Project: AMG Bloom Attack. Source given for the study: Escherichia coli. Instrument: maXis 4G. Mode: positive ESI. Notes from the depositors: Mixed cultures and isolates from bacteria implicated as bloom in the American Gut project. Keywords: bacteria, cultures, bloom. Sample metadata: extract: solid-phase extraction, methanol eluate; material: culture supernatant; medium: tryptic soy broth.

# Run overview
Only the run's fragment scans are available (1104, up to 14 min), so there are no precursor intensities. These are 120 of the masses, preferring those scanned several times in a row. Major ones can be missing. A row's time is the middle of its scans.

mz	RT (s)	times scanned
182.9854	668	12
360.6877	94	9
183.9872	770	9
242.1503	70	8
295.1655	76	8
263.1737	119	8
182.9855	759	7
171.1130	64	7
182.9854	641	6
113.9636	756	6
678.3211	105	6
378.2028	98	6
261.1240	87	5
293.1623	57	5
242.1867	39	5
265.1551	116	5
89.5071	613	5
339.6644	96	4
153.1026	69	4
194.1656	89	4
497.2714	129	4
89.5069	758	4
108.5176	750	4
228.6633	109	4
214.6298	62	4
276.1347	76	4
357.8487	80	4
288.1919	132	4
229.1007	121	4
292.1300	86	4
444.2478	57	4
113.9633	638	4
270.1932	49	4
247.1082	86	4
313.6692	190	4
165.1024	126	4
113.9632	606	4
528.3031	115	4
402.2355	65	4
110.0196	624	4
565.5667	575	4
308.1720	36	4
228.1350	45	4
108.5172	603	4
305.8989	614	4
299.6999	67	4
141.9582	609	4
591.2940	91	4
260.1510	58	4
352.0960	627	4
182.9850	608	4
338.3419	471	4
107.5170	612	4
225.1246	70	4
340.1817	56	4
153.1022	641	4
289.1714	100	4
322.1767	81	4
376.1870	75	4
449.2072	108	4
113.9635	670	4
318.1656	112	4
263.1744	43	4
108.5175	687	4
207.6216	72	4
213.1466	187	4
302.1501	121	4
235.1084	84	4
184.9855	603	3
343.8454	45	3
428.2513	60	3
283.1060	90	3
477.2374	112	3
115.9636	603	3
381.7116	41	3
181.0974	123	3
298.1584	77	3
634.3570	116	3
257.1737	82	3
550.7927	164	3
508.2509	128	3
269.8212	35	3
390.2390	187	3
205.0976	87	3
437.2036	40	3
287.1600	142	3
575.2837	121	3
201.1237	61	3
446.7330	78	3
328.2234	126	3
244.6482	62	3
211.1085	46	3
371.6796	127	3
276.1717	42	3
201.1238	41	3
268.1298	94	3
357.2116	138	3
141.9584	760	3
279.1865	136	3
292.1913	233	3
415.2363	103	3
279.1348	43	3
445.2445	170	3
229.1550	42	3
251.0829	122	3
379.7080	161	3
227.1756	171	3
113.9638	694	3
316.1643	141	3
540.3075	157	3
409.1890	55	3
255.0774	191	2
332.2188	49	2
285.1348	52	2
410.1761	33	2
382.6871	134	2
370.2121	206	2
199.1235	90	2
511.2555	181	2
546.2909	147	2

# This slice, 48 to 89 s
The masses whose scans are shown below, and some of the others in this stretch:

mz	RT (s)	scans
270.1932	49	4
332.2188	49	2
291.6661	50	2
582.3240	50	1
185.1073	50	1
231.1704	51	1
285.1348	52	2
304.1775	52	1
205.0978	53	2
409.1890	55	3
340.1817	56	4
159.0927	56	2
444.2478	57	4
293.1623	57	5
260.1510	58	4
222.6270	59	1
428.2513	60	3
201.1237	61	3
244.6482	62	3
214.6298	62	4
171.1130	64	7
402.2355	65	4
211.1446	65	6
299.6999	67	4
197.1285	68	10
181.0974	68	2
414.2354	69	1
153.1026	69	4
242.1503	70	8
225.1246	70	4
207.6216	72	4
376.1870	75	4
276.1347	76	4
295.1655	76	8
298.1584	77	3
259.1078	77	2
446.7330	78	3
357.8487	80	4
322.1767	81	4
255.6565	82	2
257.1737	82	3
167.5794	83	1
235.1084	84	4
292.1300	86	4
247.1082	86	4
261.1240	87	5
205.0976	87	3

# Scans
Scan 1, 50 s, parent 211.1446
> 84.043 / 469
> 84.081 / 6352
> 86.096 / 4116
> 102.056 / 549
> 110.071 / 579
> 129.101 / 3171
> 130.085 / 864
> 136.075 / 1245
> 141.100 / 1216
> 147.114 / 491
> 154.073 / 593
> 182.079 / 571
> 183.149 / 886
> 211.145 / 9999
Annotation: Ion formula probably C11H19N2O2+. Confidence 0.73.
Peaks:
84.043: C4H6NO+ loss of C7H13NO
84.081: C5H10N+ loss of C6H9NO2
86.096: C5H12N+ loss of C6H7NO2
129.101: C6H13N2O+ loss of C5H6O
130.085: C6H12NO2+ loss of C5H7N
136.075: C8H10NO+ loss of C3H9NO
147.114: C6H15N2O2+ loss of C5H4
183.149: C10H19N2O+ loss of CO
211.145: C11H19N2O2+ precursor

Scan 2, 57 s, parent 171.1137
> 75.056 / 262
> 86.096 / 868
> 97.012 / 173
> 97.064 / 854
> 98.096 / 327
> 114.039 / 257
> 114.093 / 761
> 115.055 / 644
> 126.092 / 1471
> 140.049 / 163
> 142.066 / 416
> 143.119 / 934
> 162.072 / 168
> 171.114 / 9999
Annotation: Likely formula C8H14N2O2 ([M+H]+, ion C8H15N2O2+). Confidence 0.83. Class: Carboxylic acids and derivatives.
Peaks:
75.056: C2H7N2O+ loss of C6H8O
86.096: C5H12N+ loss of C3H3NO2
97.064: C6H9O+ loss of C2H6N2O
98.096: C6H12N+ loss of C2H3NO2
114.093: C6H12NO+ loss of C2H3NO
126.092: C7H12NO+ loss of CH3NO
171.114: C8H15N2O2+ precursor

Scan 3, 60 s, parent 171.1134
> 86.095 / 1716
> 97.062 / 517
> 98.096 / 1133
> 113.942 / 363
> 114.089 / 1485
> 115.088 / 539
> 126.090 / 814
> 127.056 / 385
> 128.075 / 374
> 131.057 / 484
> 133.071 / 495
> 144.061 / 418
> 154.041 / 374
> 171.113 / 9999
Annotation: Likely formula C8H14N2O2 ([M+H]+, ion C8H15N2O2+).

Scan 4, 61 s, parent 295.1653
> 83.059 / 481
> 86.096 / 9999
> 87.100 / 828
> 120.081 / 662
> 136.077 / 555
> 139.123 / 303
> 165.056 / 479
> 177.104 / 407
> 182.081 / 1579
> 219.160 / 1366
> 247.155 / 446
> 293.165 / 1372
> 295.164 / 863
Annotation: Likely H-Leu-Tyr-OH, CC(C)CC(N)C(=O)NC(Cc1ccc(O)cc1)C(=O)O or a close isomer (C15H22N2O4, [M+H]+). Confidence 0.80.
Ranked candidates for C15H22N2O4 [M+H]+:
0.24 H-Leu-Tyr-OH, CC(C)CC(N)C(=O)NC(Cc1ccc(O)cc1)C(=O)O
0.08 Ile-Tyr, CCC(C)C(N)C(=O)NC(Cc1ccc(O)cc1)C(=O)O
0.68 none of these
Peaks:
83.059: C4H7N2+
86.096: C5H12N+
120.081: C8H10N+ loss of C7H13NO4
165.056: C9H9O3+ loss of C6H14N2O
182.081: C9H12NO3+ loss of C6H11NO
295.164: C15H23N2O4+ precursor

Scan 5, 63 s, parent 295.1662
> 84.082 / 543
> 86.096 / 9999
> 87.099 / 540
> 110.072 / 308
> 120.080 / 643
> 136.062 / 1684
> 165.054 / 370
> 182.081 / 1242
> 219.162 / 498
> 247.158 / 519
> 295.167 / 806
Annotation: Likely H-Leu-Tyr-OH, CC(C)CC(N)C(=O)NC(Cc1ccc(O)cc1)C(=O)O or a close isomer (C15H22N2O4, [M+H]+). Confidence 0.75.
Ranked candidates for C15H22N2O4 [M+H]+:
0.24 H-Leu-Tyr-OH, CC(C)CC(N)C(=O)NC(Cc1ccc(O)cc1)C(=O)O
0.13 Ile-Tyr, CCC(C)C(N)C(=O)NC(Cc1ccc(O)cc1)C(=O)O
0.63 none of these
Peaks:
84.082: C5H10N+
86.096: C5H12N+
120.080: C8H10N+ loss of C7H13NO4
182.081: C9H12NO3+ loss of C6H11NO

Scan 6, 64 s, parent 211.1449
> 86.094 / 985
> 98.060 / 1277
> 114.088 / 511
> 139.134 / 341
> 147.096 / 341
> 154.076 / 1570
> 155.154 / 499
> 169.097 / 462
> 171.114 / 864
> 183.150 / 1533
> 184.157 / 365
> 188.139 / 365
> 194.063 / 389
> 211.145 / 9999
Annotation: Ion formula probably C11H19N2O2+.

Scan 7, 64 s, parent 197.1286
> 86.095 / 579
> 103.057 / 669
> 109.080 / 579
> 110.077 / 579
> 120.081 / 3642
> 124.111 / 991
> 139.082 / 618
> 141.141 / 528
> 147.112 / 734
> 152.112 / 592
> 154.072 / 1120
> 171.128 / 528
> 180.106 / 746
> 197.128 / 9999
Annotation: Ion formula probably C10H17N2O2+. Confidence 0.78.
Peaks:
86.095: C5H12N+ loss of C5H5NO2
120.081: C8H10N+ loss of C2H7NO2
124.111: C8H14N+ loss of C2H3NO2
147.112: C6H15N2O2+ loss of C4H2
197.128: C10H17N2O2+ precursor

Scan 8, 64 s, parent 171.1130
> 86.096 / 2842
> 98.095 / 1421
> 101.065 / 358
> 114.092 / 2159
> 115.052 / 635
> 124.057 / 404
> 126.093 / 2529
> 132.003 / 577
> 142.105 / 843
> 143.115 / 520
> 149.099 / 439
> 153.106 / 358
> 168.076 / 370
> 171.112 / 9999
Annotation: Composition C8H15N2O2+; not identified further. A better scan would help confirm this.

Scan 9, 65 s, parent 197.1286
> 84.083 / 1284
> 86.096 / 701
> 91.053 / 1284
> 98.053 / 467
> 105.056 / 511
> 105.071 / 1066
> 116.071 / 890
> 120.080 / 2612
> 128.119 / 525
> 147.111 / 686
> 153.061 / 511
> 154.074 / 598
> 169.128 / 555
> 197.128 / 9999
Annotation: Ion formula probably C10H17N2O2+.

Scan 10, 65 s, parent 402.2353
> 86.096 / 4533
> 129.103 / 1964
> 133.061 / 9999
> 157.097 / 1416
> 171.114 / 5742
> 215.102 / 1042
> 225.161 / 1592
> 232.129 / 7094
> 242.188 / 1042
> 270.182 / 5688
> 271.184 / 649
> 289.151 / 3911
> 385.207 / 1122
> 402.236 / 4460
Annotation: Likely formula C17H31N5O6 ([M+H]+, ion C17H32N5O6+). Confidence 0.78.
Peaks:
86.096: C5H12N+
129.103: C6H13N2O+
133.061: C4H9N2O3+
157.097: C7H13N2O2+
171.114: C8H15N2O2+
215.102: C9H15N2O4+ loss of C8H17N3O2
225.161: C12H21N2O2+ loss of C5H11N3O4
232.129: C9H18N3O4+ loss of C8H14N2O2
270.182: C13H24N3O3+ loss of C4H8N2O3
385.207: C17H29N4O6+ loss of NH3
402.236: C17H32N5O6+ precursor

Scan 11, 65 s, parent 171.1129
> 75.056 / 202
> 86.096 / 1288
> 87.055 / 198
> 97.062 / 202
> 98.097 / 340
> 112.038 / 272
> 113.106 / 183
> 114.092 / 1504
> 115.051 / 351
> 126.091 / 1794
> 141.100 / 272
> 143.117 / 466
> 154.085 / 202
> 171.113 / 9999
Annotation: Composition C8H15N2O2+; not identified further. May be an in-source fragment. Confidence 1.00.
Peaks:
75.056: C2H7N2O+ loss of C6H8O
86.096: C5H12N+ loss of C3H3NO2
87.055: C3H7N2O+ loss of C5H8O
98.097: C6H12N+ loss of C2H3NO2
112.038: C5H6NO2+ loss of C3H9N
113.106: C6H13N2+ loss of C2H2O2
114.092: C6H12NO+ loss of C2H3NO
115.051: C4H7N2O2+ loss of C4H8
126.091: C7H12NO+ loss of CH3NO
141.100: C7H13N2O+ loss of CH2O
143.117: C7H15N2O+ loss of CO
154.085: C8H12NO2+ loss of NH3
171.113: C8H15N2O2+ precursor

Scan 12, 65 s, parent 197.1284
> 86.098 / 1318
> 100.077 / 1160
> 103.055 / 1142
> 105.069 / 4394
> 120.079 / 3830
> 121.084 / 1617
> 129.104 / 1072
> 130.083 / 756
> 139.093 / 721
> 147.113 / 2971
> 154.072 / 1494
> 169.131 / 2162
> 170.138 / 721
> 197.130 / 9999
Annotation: Ion formula probably C10H17N2O2+. Confidence 0.60.
Peaks:
100.077: C5H10NO+ loss of C5H7NO
103.055: C8H7+
105.069: C8H9+ loss of C2H8N2O2
120.079: C8H10N+ loss of C2H7NO2
147.113: C6H15N2O2+ loss of C4H2
197.130: C10H17N2O2+ precursor

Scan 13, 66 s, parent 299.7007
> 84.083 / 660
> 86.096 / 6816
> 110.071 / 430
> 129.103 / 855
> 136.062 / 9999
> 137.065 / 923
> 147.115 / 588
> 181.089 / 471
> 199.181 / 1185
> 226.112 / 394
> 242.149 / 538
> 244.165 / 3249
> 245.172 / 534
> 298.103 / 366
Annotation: Fragments with one fitting formula: 86.096 C5H12N+. No formula scored well. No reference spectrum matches.

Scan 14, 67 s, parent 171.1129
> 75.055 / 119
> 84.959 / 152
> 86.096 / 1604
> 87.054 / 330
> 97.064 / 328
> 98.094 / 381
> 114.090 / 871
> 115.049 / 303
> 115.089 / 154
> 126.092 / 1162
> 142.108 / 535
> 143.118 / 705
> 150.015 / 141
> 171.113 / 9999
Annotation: Composition C8H15N2O2+; not identified further. May be an in-source fragment. Confidence 1.00.
Peaks:
75.055: C2H7N2O+ loss of C6H8O
86.096: C5H12N+ loss of C3H3NO2
87.054: C3H7N2O+ loss of C5H8O
97.064: C6H9O+ loss of C2H6N2O
114.090: C6H12NO+ loss of C2H3NO
115.049: C4H7N2O2+ loss of C4H8
126.092: C7H12NO+ loss of CH3NO
143.118: C7H15N2O+ loss of CO
171.113: C8H15N2O2+ precursor

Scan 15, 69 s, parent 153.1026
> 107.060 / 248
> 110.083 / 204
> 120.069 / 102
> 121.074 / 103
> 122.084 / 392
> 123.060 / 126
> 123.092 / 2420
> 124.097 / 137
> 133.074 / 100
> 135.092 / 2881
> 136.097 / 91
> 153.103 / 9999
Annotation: Likely formula C8H12N2O ([M+H]+, ion C8H13N2O+). Confidence 0.97.
Peaks:
107.060: C6H7N2+ loss of C2H6O
123.092: C7H11N2+ loss of CH2O
135.092: C8H11N2+ loss of H2O
153.103: C8H13N2O+ precursor

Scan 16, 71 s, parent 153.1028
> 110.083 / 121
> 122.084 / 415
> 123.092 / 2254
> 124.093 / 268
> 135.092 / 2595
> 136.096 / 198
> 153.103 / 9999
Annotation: Likely formula C8H12N2O ([M+H]+, ion C8H13N2O+). Confidence 0.97.
Peaks:
123.092: C7H11N2+ loss of CH2O
135.092: C8H11N2+ loss of H2O
153.103: C8H13N2O+ precursor

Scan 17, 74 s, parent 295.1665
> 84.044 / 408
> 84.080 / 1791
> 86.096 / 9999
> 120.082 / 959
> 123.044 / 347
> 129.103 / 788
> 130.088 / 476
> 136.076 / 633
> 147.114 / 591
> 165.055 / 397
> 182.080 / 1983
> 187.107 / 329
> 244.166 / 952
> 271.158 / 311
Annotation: Likely formula C15H22N2O4 ([M+H]+, ion C15H23N2O4+). Confidence 0.75.
Ranked candidates for C15H22N2O4 [M+H]+:
0.19 H-Leu-Tyr-OH, CC(C)CC(N)C(=O)NC(Cc1ccc(O)cc1)C(=O)O
0.04 Ile-Tyr, CCC(C)C(N)C(=O)NC(Cc1ccc(O)cc1)C(=O)O
0.77 none of these
Peaks:
84.044: C4H6NO+
84.080: C5H10N+
86.096: C5H12N+
120.082: C8H10N+ loss of C7H13NO4
129.103: C6H13N2O+ loss of C9H10O3
136.076: C8H10NO+ loss of C7H13NO3
147.114: C6H15N2O2+ loss of C9H8O2
182.080: C9H12NO3+ loss of C6H11NO

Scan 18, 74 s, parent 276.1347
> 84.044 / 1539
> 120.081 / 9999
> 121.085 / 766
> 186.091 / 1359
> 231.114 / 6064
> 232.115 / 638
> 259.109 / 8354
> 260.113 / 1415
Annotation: Composition C14H18N3O3+; not identified further. Confidence 1.00. Class: Carboxylic acids and derivatives.
Peaks:
84.044: C4H6NO+ loss of C10H12N2O2
120.081: C8H10N+ loss of C6H8N2O3
186.091: C12H12NO+ loss of C2H6N2O2
231.114: C13H15N2O2+ loss of CH3NO
259.109: C14H15N2O3+ loss of NH3

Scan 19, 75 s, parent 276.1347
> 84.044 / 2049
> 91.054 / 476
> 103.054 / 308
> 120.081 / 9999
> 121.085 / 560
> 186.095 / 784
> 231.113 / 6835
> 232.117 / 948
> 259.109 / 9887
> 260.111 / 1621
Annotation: Composition C14H18N3O3+; not identified further. Confidence 1.00.
Peaks:
84.044: C4H6NO+ loss of C10H12N2O2
91.054: C7H7+ loss of C7H11N3O3
120.081: C8H10N+ loss of C6H8N2O3
231.113: C13H15N2O2+ loss of CH3NO
259.109: C14H15N2O3+ loss of NH3

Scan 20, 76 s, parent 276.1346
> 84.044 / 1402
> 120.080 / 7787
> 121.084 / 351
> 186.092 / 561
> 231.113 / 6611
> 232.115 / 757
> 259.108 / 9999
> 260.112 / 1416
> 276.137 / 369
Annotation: Composition C14H18N3O3+; not identified further. Confidence 1.00.
Peaks:
84.044: C4H6NO+ loss of C10H12N2O2
120.080: C8H10N+ loss of C6H8N2O3
186.092: C12H12NO+ loss of C2H6N2O2
231.113: C13H15N2O2+ loss of CH3NO
259.108: C14H15N2O3+ loss of NH3
276.137: C14H18N3O3+ precursor

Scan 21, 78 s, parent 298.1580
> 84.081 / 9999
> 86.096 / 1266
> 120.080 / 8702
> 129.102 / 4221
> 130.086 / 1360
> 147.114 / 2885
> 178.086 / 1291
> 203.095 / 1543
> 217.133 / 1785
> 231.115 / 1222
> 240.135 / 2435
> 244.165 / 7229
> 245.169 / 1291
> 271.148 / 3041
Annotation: Losses from the precursor: HCN to 271.148. Fragments with one fitting formula: 86.096 C5H12N+, 84.081 C5H10N+. No formula scored well. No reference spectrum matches.

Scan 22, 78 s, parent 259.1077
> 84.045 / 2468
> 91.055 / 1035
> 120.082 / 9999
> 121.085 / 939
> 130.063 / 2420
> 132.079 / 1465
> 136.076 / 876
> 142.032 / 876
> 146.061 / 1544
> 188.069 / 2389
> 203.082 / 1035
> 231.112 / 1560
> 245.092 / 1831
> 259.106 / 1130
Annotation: Ion formula probably C14H15N2O3+. Confidence 0.64.
Peaks:
84.045: C4H6NO+ loss of C10H9NO2
91.055: C7H7+ loss of C7H8N2O3
120.082: C8H10N+ loss of C6H5NO3
130.063: C9H8N+ loss of C5H7NO3
132.079: C9H10N+ loss of C5H5NO3
136.076: C8H10NO+ loss of C6H5NO2
146.061: C9H8NO+ loss of C5H7NO2
188.069: C11H10NO2+ loss of C3H5NO
203.082: C11H11N2O2+ loss of C3H4O
231.112: C13H15N2O2+ loss of CO
245.092: C13H13N2O3+ loss of CH2
259.106: C14H15N2O3+ precursor

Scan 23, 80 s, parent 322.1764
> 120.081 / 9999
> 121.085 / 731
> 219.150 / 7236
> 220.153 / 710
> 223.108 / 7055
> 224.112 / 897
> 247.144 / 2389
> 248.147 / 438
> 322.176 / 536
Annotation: Likely Val-Phe-Gly, CC(C)C(N)C(=O)NC(Cc1ccccc1)C(=O)NCC(=O)O or a close isomer (C16H23N3O4, [M+H]+). Confidence 0.79.
Peaks:
120.081: C8H10N+
219.150: C13H19N2O+ loss of C3H5NO3
223.108: C11H15N2O3+ loss of C5H9NO
247.144: C14H19N2O2+ loss of C2H5NO2

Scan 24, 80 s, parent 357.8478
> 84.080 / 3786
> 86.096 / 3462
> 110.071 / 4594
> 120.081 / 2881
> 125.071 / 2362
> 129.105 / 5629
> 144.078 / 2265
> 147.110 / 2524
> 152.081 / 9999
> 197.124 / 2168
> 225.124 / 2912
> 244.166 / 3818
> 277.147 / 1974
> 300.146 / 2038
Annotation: Fragments with one fitting formula: 120.081 C8H10N+, 86.096 C5H12N+, 84.080 C5H10N+. No formula scored well. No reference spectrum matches.

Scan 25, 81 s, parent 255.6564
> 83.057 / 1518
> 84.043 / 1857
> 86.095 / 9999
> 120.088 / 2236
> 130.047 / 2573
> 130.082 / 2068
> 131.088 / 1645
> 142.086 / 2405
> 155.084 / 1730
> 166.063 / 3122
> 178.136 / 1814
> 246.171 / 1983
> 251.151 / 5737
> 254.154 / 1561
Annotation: No formula scored well. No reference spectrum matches.

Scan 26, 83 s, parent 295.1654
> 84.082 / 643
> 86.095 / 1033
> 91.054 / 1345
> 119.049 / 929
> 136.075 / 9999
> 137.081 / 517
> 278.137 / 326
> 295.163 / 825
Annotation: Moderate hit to H-Tyr-Leu-OH, CC(C)CC(NC(=O)C(N)Cc1ccc(O)cc1)C(=O)O; C15H22N2O4 as [M+H]+. The formula is firmer than the structure. Alternative with the same formula: H-Tyr-Ile-OH (CCC(C)C(NC(=O)C(N)Cc1ccc(O)cc1)C(=O)O).
Peaks:
86.095: C5H12N+
91.054: C7H7+
119.049: C8H7O+ loss of C7H16N2O3
136.075: C8H10NO+ loss of C7H13NO3
278.137: C15H20NO4+ loss of NH3
295.163: C15H23N2O4+ precursor

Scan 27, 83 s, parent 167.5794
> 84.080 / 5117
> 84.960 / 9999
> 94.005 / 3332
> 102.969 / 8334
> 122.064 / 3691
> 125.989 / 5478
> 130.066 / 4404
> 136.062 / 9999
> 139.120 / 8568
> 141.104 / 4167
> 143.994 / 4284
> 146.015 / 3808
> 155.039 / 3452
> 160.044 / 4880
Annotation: No formula scored well. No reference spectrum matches.

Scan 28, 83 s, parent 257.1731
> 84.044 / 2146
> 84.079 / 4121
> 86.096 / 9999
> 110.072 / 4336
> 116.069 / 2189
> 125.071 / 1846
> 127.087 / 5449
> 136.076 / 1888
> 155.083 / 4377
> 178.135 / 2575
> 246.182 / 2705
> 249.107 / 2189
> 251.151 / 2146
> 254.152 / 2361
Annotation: Fragments with one fitting formula: 86.096 C5H12N+, 84.079 C5H10N+. No formula scored well. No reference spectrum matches.

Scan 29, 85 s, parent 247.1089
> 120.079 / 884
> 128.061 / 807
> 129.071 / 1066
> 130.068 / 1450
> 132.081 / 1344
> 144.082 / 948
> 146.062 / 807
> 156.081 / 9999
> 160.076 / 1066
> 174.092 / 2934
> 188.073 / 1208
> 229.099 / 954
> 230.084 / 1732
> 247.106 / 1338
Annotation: Likely formula C13H14N2O3 ([M+H]+, ion C13H15N2O3+). Confidence 0.92.
Ranked candidates for C13H14N2O3 [M+H]+:
0.43 O=C(O)C1Cc2c([nH]c3ccccc23)C(CO)N1
0.04 2-amino-5-(1H-indol-3-yl)-4-oxopentanoic acid, NC(CC(=O)Cc1c[nH]c2ccccc12)C(=O)O
0.53 none of these
Peaks:
120.079: C8H10N+ loss of C5H5NO3
129.071: C10H9+ loss of C3H6N2O3
132.081: C9H10N+ loss of C4H5NO3
144.082: C10H10N+ loss of C3H5NO3
156.081: C11H10N+ loss of C2H5NO3
160.076: C10H10NO+ loss of C3H5NO2
174.092: C11H12NO+ loss of C2H3NO2
229.099: C13H13N2O2+ loss of H2O
247.106: C13H15N2O3+ precursor

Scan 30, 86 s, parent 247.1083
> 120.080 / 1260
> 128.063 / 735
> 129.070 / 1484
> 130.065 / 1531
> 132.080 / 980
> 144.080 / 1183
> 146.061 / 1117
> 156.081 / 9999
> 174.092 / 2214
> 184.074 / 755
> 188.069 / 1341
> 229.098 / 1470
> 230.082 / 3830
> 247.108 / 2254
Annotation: Composition C13H15N2O3+; not identified further. Confidence 1.00.
Peaks:
120.080: C8H10N+ loss of C5H5NO3
129.070: C10H9+ loss of C3H6N2O3
130.065: C9H8N+ loss of C4H7NO3
132.080: C9H10N+ loss of C4H5NO3
144.080: C10H10N+ loss of C3H5NO3
146.061: C9H8NO+ loss of C4H7NO2
156.081: C11H10N+ loss of C2H5NO3
174.092: C11H12NO+ loss of C2H3NO2
188.069: C11H10NO2+ loss of C2H5NO
229.098: C13H13N2O2+ loss of H2O
230.082: C13H12NO3+ loss of NH3
247.108: C13H15N2O3+ precursor

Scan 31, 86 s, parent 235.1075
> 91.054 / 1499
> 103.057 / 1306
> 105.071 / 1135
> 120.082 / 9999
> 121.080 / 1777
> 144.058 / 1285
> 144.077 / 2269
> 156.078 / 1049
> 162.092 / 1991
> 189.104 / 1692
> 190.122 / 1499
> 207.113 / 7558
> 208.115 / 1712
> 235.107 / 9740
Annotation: [M+H]+ of C12H14N2O3; a weak lead is CYCLO(-PHE-SER), O=C1NC(Cc2ccccc2)C(=O)NC1CO or something close to it. Confidence 0.70. Class: Carboxylic acids and derivatives.
Peaks:
91.054: C7H7+ loss of C5H8N2O3
105.071: C8H9+ loss of C4H6N2O3
120.082: C8H10N+ loss of C4H5NO3
162.092: C10H12NO+ loss of C2H3NO2
207.113: C11H15N2O2+ loss of CO
235.107: C12H15N2O3+ precursor

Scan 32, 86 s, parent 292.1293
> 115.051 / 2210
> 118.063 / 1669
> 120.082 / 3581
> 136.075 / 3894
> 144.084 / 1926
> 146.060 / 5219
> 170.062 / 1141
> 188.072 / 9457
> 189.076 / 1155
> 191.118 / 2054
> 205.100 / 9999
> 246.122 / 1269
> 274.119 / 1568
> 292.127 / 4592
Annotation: Composition C14H18N3O4+; not identified further.

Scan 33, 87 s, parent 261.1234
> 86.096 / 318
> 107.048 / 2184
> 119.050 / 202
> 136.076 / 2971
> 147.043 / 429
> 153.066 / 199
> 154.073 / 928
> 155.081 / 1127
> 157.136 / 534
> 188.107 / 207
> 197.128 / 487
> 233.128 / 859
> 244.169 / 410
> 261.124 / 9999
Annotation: C14H16N2O3, [M+H]+: cyclo(tyrosyl-prolyl) or an isomer (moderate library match). O=C1C(Cc2ccc(O)cc2)N=C(O)C2CCCN12.
Peaks:
107.048: C7H7O+ loss of C7H10N2O2
119.050: C8H7O+ loss of C6H10N2O2
136.076: C8H10NO+ loss of C6H7NO2
147.043: C9H7O2+ loss of C5H10N2O
153.066: C7H9N2O2+ loss of C7H8O
155.081: C7H11N2O2+ loss of C7H6O
188.107: C12H14NO+ loss of C2H3NO2
233.128: C13H17N2O2+ loss of CO
261.124: C14H17N2O3+ precursor

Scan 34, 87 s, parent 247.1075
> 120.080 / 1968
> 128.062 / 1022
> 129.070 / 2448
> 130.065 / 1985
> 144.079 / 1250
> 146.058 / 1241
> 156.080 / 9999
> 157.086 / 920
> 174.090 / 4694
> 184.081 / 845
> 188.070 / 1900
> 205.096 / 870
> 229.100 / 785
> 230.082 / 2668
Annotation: Composition C13H15N2O3+; not identified further. A better scan would help confirm this. Confidence 0.93.
Peaks:
120.080: C8H10N+ loss of C5H5NO3
129.070: C10H9+ loss of C3H6N2O3
130.065: C9H8N+ loss of C4H7NO3
144.079: C10H10N+ loss of C3H5NO3
156.080: C11H10N+ loss of C2H5NO3
174.090: C11H12NO+ loss of C2H3NO2
188.070: C11H10NO2+ loss of C2H5NO
205.096: C11H13N2O2+ loss of C2H2O
230.082: C13H12NO3+ loss of NH3

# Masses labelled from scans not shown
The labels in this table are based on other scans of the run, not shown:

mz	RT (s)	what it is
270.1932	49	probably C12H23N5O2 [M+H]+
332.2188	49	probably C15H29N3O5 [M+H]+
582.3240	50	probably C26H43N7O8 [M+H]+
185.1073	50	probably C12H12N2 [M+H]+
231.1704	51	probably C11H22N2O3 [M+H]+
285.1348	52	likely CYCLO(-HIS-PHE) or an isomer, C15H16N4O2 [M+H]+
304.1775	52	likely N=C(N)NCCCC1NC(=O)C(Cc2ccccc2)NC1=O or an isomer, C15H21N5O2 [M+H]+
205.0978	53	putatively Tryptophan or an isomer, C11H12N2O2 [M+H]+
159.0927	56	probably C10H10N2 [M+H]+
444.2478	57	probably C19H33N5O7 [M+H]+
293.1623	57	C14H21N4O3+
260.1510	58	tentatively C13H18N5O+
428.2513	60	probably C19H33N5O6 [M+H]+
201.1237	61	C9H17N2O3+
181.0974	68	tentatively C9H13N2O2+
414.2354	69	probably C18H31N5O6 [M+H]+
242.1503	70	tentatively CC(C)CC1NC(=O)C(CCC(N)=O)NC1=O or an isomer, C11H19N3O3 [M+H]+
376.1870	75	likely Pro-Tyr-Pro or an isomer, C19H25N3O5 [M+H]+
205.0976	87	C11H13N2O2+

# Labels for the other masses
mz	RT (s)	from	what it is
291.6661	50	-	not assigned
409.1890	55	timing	probably [2M+H]+ of the molecule that gives 205.0978 (putatively Tryptophan or an isomer)
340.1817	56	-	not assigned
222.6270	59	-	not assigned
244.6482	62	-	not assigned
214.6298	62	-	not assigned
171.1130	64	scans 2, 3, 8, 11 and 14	probably C8H14N2O2 [M+H]+
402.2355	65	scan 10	probably C17H31N5O6 [M+H]+
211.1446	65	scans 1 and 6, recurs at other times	tentatively C11H19N2O2+ (perhaps background, or a peak's tail)
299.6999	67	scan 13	not assigned
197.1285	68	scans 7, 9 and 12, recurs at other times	tentatively C10H17N2O2+ (perhaps background, or a peak's tail)
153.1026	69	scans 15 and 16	probably C8H12N2O [M+H]+
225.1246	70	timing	probably [M+H-NH3]+ of the molecule that gives 242.1503 (tentatively CC(C)CC1NC(=O)C(CCC(N)=O)NC1=O or an isomer)
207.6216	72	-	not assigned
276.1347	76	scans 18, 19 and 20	C14H18N3O3+
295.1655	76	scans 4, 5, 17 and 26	likely H-Leu-Tyr-OH or an isomer, C15H22N2O4 [M+H]+
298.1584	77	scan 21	not assigned
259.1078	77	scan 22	tentatively C14H15N2O3+
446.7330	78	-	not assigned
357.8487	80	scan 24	not assigned
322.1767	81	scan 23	likely Val-Phe-Gly or an isomer, C16H23N3O4 [M+H]+
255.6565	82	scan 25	not assigned
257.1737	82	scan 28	not assigned
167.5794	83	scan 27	not assigned
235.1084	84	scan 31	tentatively CYCLO(-PHE-SER) or an isomer, C12H14N2O3 [M+H]+
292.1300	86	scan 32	probably C14H18N3O4+
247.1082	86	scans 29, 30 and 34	probably C13H14N2O3 [M+H]+
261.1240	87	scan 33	tentatively cyclo(tyrosyl-prolyl) or an isomer, C14H16N2O3 [M+H]+

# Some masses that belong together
- At 53 s, 2 masses probably come from one molecule, putatively Tryptophan or an isomer (C11H12N2O2): 205.0978 [M+H]+ and 409.1890 [2M+H]+.
- At 70 s, 2 masses probably come from one molecule, tentatively CC(C)CC1NC(=O)C(CCC(N)=O)NC1=O or an isomer (C11H19N3O3): 242.1503 [M+H]+ and 225.1246 [M+H-NH3]+.